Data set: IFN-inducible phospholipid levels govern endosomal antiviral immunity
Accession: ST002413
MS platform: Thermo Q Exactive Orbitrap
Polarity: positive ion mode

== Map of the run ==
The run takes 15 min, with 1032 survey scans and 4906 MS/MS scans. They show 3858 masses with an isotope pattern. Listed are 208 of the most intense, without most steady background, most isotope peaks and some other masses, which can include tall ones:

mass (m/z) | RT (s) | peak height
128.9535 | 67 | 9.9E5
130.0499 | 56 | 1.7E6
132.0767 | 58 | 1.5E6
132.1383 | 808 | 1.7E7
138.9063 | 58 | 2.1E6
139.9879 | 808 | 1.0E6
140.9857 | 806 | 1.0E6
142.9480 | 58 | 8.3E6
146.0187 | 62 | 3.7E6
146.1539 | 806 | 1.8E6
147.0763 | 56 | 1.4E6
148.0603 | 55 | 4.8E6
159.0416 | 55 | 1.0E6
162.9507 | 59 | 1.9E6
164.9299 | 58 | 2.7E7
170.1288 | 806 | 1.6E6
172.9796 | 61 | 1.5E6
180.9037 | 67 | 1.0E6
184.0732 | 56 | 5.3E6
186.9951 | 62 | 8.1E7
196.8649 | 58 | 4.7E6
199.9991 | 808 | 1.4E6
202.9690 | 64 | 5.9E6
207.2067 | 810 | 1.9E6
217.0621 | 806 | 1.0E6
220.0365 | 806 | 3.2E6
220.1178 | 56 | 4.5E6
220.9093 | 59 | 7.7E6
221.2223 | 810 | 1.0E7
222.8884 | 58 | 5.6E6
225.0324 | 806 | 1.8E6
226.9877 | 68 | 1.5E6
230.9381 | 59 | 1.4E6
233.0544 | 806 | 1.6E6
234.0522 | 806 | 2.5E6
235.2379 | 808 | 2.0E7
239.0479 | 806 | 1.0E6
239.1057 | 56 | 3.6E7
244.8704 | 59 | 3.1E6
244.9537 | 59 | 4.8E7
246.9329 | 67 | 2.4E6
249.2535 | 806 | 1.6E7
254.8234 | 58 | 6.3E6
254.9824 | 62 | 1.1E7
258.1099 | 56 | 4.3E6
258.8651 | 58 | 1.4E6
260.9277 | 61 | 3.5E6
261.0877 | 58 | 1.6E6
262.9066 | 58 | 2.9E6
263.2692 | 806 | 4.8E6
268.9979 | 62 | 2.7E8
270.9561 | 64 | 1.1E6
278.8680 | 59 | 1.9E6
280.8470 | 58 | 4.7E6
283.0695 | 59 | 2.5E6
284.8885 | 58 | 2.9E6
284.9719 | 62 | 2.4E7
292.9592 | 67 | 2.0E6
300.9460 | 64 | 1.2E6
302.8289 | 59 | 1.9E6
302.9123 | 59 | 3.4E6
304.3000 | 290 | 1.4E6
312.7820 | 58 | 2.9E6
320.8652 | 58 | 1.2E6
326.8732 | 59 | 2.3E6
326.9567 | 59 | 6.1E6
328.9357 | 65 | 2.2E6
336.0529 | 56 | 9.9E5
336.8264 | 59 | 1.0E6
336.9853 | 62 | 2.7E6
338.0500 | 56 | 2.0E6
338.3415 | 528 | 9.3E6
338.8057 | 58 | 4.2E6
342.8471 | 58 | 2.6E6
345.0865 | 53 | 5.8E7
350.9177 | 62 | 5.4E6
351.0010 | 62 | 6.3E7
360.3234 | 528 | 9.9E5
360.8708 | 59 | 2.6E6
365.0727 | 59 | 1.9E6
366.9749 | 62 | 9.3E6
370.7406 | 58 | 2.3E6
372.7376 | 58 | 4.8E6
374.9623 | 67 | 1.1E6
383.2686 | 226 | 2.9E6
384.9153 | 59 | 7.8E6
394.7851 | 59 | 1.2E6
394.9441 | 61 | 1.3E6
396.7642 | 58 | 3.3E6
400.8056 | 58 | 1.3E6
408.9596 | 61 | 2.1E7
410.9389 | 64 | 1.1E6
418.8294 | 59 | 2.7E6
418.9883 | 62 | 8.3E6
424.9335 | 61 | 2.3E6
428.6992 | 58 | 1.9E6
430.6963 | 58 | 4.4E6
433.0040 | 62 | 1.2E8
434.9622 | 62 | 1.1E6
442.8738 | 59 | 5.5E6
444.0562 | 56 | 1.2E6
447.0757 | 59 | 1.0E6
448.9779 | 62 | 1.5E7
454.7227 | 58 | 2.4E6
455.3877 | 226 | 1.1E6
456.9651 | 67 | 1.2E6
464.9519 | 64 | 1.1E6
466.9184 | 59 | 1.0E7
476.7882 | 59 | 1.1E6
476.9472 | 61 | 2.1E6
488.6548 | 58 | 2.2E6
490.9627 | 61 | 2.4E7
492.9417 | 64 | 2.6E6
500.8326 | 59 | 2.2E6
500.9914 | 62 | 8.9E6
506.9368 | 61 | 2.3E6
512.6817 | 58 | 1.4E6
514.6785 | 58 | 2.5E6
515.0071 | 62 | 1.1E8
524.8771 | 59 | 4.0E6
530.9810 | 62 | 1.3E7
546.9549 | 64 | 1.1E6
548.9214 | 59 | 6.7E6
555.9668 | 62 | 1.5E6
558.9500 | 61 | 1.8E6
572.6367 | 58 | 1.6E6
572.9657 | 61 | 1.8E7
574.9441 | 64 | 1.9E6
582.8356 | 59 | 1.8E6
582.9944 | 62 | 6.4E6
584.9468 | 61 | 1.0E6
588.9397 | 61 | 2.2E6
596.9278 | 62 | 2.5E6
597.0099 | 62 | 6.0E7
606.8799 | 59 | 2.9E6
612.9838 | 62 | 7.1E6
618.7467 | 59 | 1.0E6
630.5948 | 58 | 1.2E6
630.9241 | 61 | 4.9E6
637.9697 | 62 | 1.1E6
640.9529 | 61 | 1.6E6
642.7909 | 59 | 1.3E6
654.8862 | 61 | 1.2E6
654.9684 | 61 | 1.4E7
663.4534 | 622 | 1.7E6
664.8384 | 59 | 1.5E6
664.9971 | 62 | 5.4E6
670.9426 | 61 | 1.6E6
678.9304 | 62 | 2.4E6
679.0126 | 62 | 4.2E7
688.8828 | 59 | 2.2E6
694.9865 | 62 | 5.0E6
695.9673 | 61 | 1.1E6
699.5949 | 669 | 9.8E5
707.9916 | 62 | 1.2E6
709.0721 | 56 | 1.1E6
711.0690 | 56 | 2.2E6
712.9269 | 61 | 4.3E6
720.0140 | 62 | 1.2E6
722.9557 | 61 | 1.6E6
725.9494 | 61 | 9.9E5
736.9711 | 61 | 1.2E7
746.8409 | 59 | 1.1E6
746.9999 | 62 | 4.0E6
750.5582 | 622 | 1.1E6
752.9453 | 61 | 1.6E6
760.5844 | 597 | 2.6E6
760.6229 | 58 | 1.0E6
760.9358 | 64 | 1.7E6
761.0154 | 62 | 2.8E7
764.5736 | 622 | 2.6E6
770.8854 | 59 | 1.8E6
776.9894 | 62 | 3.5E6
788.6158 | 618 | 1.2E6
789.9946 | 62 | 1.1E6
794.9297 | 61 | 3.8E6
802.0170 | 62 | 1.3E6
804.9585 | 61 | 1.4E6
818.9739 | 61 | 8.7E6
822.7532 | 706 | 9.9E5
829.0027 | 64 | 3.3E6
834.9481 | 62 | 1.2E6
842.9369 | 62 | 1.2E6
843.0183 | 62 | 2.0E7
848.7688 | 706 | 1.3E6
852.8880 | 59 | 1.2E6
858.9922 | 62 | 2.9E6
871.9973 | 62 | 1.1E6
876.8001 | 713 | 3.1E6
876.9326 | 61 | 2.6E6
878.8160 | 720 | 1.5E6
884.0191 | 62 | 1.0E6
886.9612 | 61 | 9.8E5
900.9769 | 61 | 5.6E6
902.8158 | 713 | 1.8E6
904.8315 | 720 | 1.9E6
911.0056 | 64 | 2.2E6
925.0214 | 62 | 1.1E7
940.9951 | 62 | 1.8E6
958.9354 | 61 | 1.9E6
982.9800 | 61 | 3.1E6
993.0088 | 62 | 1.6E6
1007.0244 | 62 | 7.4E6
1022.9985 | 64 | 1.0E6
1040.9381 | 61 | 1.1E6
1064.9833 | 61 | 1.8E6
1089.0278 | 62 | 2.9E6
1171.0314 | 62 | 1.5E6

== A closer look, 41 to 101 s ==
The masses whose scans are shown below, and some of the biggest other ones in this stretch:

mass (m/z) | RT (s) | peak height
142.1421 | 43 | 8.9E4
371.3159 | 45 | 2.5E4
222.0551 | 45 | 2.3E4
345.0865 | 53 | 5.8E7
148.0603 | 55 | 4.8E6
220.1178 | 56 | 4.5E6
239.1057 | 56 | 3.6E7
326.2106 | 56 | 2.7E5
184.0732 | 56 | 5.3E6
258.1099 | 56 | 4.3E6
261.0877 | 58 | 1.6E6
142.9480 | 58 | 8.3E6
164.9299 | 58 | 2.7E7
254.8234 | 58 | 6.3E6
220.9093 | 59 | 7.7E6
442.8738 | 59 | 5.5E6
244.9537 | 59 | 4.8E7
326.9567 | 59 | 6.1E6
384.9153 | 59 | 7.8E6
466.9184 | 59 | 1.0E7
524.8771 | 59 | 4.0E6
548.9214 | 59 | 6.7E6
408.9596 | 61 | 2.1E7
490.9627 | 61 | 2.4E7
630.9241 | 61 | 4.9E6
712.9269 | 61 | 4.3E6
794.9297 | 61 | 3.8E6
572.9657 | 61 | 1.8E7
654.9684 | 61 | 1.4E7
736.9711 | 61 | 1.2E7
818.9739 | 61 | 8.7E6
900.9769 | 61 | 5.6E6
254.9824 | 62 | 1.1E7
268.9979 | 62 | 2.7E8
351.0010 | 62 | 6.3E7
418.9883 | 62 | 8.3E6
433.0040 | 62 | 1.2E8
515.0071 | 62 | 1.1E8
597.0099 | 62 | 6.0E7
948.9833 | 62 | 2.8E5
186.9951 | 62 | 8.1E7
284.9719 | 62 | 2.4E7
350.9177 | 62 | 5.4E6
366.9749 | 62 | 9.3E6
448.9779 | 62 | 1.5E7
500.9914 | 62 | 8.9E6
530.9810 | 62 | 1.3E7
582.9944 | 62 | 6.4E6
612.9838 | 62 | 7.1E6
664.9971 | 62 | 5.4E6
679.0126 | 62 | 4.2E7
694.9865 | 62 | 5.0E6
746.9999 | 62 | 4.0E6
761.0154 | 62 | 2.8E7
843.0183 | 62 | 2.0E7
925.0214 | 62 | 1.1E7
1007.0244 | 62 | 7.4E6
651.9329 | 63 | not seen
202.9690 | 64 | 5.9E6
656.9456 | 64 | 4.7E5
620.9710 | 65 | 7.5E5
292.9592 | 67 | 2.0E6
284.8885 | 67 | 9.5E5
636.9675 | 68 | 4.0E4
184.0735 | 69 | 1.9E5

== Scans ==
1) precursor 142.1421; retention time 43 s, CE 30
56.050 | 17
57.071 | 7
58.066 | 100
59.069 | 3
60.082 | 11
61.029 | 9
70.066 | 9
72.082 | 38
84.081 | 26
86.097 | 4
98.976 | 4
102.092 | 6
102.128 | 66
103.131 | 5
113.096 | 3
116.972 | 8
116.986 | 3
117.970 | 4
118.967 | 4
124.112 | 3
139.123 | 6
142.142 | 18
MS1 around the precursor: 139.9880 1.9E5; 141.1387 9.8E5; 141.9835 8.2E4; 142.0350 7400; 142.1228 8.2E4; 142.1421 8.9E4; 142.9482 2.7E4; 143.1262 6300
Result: Ion formula C8H17N2+; adduct and structure open. The selected precursor is its M+1 isotope peak. Estimated probability 0.92. The spectrum may be mixed.

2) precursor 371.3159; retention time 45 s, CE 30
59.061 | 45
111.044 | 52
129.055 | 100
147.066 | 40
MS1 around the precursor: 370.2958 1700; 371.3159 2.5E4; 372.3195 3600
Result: Ion formula C22H43O4+; adduct and structure open. Estimated probability 0.97.
Annotated peaks: 111.044 C6H7O2+; 129.055 C6H9O3+; 147.066 C6H11O4+

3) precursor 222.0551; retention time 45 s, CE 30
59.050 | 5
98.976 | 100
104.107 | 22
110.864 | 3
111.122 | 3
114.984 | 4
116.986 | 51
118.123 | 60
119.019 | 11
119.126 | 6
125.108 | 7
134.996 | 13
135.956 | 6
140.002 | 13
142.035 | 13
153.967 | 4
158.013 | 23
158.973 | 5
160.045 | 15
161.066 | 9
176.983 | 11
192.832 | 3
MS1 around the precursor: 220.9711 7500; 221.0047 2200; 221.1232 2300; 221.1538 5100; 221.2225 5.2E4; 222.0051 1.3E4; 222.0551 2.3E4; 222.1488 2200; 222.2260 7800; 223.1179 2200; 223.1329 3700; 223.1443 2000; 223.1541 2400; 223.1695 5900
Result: No annotation. The spectrum may be mixed.

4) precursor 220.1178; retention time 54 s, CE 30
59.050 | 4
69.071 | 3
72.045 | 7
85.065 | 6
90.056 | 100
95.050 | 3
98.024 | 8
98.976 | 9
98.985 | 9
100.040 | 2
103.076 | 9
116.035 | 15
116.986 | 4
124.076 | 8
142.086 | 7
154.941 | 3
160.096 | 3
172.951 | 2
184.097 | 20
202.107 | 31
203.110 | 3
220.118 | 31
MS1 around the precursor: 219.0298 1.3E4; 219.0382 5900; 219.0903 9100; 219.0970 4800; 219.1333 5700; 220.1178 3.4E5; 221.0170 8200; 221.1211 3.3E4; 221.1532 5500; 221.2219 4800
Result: Putatively pantothenic acid (C9H17NO5, [M+H]+): CC(C)(CO)C(O)C(=O)NCCC(=O)O. Class: Organic oxygen compounds / Organooxygen compounds.
Annotated peaks: 59.050 C3H7O+; 69.071 C5H9+; 72.045 C3H6NO+; 85.065 C5H9O+; 90.056 C3H8NO2+; 95.050 C6H7O+; 98.024 C4H4NO2+; 100.040 C4H6NO2+; 103.076 C5H11O2+ (*C(O)C(C)(C)CO); 116.035 C4H6NO3+ (*C(=O)NCCC(=O)O); 124.076 C7H10NO+; 142.086 C7H12NO2+; 184.097 C9H14NO3+; 202.107 C9H16NO4+; 220.118 precursor

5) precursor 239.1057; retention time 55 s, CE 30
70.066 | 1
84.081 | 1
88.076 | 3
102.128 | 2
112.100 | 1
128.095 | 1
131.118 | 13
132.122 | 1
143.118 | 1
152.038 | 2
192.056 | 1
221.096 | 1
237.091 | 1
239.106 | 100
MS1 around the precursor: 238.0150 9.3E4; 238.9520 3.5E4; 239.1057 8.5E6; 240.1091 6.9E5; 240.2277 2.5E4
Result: 4-(2-Hydroxyethyl)-1-piperazineethanesulfonic acid, C8H18N2O4S, [M+H]+, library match (level 2). SMILES S(=O)(=O)([O-])CCN1CC[NH+](CCO)CC1. (Organoheterocyclic compounds > Diazinanes).
Annotated peaks: 70.066 C4H8N+; 84.081 C5H10N+; 88.076 C4H10NO+; 131.118 C6H15N2O+; 143.118 C7H15N2O+; 152.038 C4H10NO3S+; 221.096 C8H17N2O3S+; 239.106 precursor

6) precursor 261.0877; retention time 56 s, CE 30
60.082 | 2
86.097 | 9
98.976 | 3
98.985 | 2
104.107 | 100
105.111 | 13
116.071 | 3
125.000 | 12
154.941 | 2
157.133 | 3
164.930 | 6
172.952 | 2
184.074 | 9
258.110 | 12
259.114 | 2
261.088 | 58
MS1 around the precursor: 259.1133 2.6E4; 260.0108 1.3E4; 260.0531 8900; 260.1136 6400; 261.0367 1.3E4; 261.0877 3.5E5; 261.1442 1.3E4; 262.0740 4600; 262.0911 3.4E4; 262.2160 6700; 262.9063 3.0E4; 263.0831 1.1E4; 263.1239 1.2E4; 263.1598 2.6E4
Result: C8H18N2O4S, seen as [M+Na]+; assigned to 4-(2-Hydroxyethyl)-1-piperazineethanesulfonic acid, O=S(=O)(O)CCN1CCN(CCO)CC1. Estimated probability 0.91. Likely class: Diazinanes. Another ion of the same compound would help confirm this.
Annotated peaks: 86.097 C5H12N+; 104.107 C5H14NO+; 261.088 precursor

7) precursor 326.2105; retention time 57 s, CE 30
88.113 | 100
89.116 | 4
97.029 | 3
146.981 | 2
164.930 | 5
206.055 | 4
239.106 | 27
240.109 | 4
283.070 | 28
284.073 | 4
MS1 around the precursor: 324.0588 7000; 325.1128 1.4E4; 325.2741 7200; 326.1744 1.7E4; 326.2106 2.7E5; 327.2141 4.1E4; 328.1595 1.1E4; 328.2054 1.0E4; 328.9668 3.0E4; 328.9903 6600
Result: Low-mass fragments fit 88.113 C5H14N+. Tentative formulas, best first: C21H28NO2+ 0.14.

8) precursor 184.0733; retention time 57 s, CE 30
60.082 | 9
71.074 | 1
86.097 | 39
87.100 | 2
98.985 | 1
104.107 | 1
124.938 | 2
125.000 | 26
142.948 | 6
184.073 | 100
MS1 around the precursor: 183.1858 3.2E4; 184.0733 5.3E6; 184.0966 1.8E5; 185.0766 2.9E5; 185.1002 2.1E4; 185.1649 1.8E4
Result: Level 2: Phosphocholine | C5H15NO4P | [M]+ | O(CC[N+](C)(C)C)P(=O)(O)O. (Organic nitrogen compounds / Organonitrogen compounds).
Annotated peaks: 60.082 C3H10N+ protonated trimethylamine; 86.097 C5H12N+; 98.985 H4O4P+; 104.107 C5H14NO+ choline; 125.000 C2H6O4P+; 184.073 precursor

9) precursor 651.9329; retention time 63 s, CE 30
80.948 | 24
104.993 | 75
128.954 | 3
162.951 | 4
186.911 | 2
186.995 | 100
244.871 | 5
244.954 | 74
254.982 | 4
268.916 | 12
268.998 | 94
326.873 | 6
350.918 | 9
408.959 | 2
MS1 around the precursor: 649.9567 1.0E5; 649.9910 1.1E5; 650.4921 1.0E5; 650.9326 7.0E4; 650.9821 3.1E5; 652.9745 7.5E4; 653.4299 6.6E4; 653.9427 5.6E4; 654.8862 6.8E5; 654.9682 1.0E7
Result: Reads as inorganic or metal-containing ion. Estimated probability 0.65.

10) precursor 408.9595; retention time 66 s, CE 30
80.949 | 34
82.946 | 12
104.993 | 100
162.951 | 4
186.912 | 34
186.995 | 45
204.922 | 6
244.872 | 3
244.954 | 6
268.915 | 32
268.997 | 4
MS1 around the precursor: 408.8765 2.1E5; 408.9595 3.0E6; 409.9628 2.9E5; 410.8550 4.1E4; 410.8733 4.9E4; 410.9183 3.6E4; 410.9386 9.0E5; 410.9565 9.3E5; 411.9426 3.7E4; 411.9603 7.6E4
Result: Reads as salt cluster ion (C8H12O8ClNa6+). Estimated probability 0.95.

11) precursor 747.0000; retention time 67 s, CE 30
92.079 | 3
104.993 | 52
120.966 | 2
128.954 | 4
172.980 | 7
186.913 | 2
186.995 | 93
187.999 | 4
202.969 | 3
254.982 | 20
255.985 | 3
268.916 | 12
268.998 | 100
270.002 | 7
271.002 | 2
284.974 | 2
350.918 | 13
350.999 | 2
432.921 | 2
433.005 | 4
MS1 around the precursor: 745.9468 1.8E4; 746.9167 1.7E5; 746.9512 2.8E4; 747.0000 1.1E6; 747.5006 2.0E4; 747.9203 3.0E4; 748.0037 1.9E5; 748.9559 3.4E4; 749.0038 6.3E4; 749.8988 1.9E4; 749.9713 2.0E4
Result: Unknown.

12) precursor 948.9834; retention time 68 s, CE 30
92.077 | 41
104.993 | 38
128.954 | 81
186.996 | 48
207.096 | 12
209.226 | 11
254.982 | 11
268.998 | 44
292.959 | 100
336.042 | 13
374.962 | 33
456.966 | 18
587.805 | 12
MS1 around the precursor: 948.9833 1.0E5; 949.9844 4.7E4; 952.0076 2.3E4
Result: Reads as salt cluster ion (C18H29N2O25Na12+). Estimated probability 0.83.

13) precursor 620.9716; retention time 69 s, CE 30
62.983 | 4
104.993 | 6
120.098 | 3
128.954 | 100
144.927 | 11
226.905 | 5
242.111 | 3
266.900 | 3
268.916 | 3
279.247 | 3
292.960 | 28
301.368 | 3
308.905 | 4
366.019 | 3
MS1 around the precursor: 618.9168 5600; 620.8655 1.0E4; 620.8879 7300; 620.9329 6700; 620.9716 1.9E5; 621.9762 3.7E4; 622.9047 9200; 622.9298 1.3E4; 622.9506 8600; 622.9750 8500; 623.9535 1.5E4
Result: Reads as inorganic or metal-containing ion. Estimated probability 0.80.

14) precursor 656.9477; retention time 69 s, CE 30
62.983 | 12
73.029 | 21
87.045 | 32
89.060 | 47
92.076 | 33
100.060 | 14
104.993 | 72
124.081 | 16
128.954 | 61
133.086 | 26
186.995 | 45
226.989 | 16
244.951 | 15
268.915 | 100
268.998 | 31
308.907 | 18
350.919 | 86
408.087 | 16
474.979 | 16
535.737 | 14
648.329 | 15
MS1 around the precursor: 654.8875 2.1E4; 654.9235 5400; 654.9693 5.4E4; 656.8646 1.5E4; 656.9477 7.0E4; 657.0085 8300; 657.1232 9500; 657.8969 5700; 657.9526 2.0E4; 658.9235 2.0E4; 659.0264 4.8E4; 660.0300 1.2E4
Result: Low-mass fragments fit 89.060 C4H9O2+, 87.045 C4H7O2+.

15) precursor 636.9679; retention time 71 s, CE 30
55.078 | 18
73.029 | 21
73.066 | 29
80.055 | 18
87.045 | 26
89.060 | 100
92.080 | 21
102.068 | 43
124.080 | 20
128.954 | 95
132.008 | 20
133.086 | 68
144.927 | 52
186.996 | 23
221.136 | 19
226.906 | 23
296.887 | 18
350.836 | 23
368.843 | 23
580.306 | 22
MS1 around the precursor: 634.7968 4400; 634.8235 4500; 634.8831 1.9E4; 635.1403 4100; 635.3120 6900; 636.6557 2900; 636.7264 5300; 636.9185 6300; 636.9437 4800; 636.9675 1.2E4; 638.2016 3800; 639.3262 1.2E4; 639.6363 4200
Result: Low-mass fragments fit 133.086 C6H13O3+, 89.060 C4H9O2+, 87.045 C4H7O2+. The spectrum may be mixed.

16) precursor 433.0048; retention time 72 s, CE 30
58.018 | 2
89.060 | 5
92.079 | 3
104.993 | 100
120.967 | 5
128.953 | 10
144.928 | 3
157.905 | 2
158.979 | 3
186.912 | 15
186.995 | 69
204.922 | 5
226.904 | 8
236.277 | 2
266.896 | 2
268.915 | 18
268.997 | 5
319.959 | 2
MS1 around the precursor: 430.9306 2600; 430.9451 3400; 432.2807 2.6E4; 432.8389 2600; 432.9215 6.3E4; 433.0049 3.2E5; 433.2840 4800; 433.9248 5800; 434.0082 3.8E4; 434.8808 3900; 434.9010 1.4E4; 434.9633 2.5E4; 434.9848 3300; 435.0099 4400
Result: Reads as salt cluster ion (C10H15O10Na6+). Estimated probability 0.87.

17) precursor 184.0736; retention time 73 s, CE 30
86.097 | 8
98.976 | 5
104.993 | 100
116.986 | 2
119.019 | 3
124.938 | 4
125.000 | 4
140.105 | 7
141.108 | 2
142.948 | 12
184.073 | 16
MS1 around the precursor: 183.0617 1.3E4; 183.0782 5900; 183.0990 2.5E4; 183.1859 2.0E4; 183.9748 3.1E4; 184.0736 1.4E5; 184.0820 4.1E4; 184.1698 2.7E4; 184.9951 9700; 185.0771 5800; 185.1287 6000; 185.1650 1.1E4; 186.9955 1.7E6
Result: Best ion formula, uncertain: C5H15NO4P+. Another ion of the same compound would help confirm this. Much of the strong signal is not assigned to this ion.

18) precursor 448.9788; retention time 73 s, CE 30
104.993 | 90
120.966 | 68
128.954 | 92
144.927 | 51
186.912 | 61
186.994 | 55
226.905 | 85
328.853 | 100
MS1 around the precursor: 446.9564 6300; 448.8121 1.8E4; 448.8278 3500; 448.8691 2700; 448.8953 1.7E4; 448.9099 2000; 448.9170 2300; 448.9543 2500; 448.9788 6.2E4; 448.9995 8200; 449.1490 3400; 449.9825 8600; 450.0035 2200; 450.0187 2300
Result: Reads as inorganic or metal-containing ion. Estimated probability 0.80.

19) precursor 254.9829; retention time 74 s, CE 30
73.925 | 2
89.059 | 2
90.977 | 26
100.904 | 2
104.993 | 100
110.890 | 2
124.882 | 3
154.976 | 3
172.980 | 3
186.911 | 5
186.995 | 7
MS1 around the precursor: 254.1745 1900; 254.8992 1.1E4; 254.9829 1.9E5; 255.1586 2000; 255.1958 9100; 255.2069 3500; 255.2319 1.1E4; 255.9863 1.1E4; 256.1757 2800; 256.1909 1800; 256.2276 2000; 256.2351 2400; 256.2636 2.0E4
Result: Reads as salt cluster ion (C5H7O6Na4+). Estimated probability 0.97.

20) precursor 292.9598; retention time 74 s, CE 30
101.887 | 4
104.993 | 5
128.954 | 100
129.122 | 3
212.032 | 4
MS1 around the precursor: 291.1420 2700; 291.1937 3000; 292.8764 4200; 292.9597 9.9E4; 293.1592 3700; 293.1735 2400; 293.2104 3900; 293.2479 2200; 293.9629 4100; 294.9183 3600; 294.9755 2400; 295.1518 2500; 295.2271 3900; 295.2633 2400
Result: Reads as inorganic or metal-containing ion. Estimated probability 0.65.

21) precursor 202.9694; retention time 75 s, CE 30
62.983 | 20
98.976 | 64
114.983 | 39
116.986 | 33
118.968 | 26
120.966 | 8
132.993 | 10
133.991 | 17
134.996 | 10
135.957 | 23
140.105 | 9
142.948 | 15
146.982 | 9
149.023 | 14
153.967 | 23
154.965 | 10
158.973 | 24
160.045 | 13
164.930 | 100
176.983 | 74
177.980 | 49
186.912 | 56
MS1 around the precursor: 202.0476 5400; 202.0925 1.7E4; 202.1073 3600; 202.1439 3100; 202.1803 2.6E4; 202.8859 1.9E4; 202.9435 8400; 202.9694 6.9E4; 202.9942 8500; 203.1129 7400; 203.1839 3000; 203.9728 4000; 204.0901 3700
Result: Reads as inorganic or metal-containing ion. Estimated probability 0.80. The spectrum may be mixed.

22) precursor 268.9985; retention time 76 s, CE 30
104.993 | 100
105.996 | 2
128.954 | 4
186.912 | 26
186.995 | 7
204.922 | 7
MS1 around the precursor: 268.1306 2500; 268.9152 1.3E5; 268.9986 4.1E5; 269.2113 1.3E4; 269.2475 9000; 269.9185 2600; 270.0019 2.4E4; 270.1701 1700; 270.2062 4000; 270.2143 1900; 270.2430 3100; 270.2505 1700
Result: Reads as salt cluster ion (C6H9O6Na4+). Estimated probability 0.97.

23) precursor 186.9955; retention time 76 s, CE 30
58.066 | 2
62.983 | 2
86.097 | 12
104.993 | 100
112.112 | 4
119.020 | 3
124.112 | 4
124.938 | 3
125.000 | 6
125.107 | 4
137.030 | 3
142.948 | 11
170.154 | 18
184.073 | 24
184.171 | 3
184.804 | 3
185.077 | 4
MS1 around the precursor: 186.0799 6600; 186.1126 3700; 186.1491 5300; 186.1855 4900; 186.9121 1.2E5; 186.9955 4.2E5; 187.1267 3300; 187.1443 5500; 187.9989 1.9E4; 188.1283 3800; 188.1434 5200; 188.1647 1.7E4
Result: Reads as salt cluster ion (C4H6O4Na3+). Estimated probability 0.96.

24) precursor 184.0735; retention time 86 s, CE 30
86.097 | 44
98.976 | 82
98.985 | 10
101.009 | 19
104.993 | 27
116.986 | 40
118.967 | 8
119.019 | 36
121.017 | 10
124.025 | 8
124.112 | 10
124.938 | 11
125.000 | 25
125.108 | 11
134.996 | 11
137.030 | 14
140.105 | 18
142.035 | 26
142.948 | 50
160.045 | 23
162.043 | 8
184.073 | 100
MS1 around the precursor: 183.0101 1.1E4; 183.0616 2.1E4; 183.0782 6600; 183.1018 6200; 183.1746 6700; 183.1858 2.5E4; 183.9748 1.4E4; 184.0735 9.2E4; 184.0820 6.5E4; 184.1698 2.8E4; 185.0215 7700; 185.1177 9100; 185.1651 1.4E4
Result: Ion formula C5H15NO4P+; adduct and structure open. This scan alone may not settle the call. Much of the strong signal is not assigned to this ion. The spectrum may be mixed.

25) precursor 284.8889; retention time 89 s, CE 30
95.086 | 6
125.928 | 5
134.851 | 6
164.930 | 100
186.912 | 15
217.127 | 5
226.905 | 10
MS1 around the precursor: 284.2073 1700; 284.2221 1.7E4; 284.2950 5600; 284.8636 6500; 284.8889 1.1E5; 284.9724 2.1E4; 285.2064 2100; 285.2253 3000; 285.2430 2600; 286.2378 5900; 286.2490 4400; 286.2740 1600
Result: Reads as inorganic or metal-containing ion. Estimated probability 0.80.

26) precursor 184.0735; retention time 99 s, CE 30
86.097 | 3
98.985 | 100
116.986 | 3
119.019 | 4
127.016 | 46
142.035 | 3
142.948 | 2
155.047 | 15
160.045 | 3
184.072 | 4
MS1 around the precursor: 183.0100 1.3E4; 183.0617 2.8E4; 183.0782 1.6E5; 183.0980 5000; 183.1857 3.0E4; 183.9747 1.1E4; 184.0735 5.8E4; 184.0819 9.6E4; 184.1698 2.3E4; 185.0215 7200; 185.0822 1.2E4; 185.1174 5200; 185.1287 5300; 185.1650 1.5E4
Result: Ion formula C5H15NO4P+; adduct and structure open. Estimated probability 0.98. Likely class: Organic phosphoric acids and derivatives.
Annotated peaks: 98.985 H4O4P+; 127.016 C2H8O4P+; 155.047 C4H12O4P+; 184.072 precursor

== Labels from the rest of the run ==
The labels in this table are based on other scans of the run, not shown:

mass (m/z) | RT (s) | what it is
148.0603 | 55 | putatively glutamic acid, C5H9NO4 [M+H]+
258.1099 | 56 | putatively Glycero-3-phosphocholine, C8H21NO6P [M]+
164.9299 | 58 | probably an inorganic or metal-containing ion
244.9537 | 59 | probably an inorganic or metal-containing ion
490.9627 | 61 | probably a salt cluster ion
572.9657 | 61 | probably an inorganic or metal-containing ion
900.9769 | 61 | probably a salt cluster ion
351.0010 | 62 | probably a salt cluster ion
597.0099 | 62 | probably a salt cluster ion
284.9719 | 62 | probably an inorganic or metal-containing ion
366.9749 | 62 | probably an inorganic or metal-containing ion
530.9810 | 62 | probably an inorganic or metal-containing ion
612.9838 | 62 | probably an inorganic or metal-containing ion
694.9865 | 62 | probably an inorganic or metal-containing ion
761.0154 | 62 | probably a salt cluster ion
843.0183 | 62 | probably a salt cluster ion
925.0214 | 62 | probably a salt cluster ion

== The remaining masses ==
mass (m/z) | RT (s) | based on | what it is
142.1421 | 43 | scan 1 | perhaps an isotope peak of C8H17N2+
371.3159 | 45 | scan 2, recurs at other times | C22H43O4+ (perhaps background, or a peak's tail)
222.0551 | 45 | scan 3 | no label
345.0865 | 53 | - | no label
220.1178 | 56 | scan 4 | putatively pantothenic acid, C9H17NO5 [M+H]+
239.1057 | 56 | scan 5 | putatively 4-(2-Hydroxyethyl)-1-piperazineethanesulfonic acid, C8H18N2O4S [M+H]+, usually a lab contaminant
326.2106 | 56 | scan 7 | no label
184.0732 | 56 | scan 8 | putatively Phosphocholine, C5H15NO4P [M]+
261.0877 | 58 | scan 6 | likely 4-(2-Hydroxyethyl)-1-piperazineethanesulfonic acid, C8H18N2O4S [M+Na]+, usually a lab contaminant
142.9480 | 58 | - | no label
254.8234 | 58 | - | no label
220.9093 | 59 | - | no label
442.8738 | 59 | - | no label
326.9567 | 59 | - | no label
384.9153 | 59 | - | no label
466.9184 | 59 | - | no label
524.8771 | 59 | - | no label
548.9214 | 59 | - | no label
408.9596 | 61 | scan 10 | probably a salt cluster ion
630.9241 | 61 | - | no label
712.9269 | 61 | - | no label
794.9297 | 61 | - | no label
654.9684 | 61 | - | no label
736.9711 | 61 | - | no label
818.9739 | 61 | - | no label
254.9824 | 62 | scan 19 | probably a salt cluster ion
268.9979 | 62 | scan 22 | probably a salt cluster ion
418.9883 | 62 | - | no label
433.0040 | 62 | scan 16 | probably a salt cluster ion
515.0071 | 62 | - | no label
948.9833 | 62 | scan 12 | probably a salt cluster ion
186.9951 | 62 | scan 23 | probably a salt cluster ion
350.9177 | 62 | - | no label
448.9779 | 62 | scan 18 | probably an inorganic or metal-containing ion
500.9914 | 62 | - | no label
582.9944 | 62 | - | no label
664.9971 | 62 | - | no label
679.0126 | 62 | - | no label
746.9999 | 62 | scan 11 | no label
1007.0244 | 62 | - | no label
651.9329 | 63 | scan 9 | probably an inorganic or metal-containing ion (not in the survey scan, so doubtful)
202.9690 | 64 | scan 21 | probably an inorganic or metal-containing ion
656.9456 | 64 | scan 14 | no label
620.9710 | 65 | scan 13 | probably an inorganic or metal-containing ion
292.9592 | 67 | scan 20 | probably an inorganic or metal-containing ion
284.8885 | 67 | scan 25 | probably an inorganic or metal-containing ion
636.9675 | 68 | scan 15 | no label
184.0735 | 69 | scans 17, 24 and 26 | tentatively C5H15NO4P+ (the spectrum may be mixed)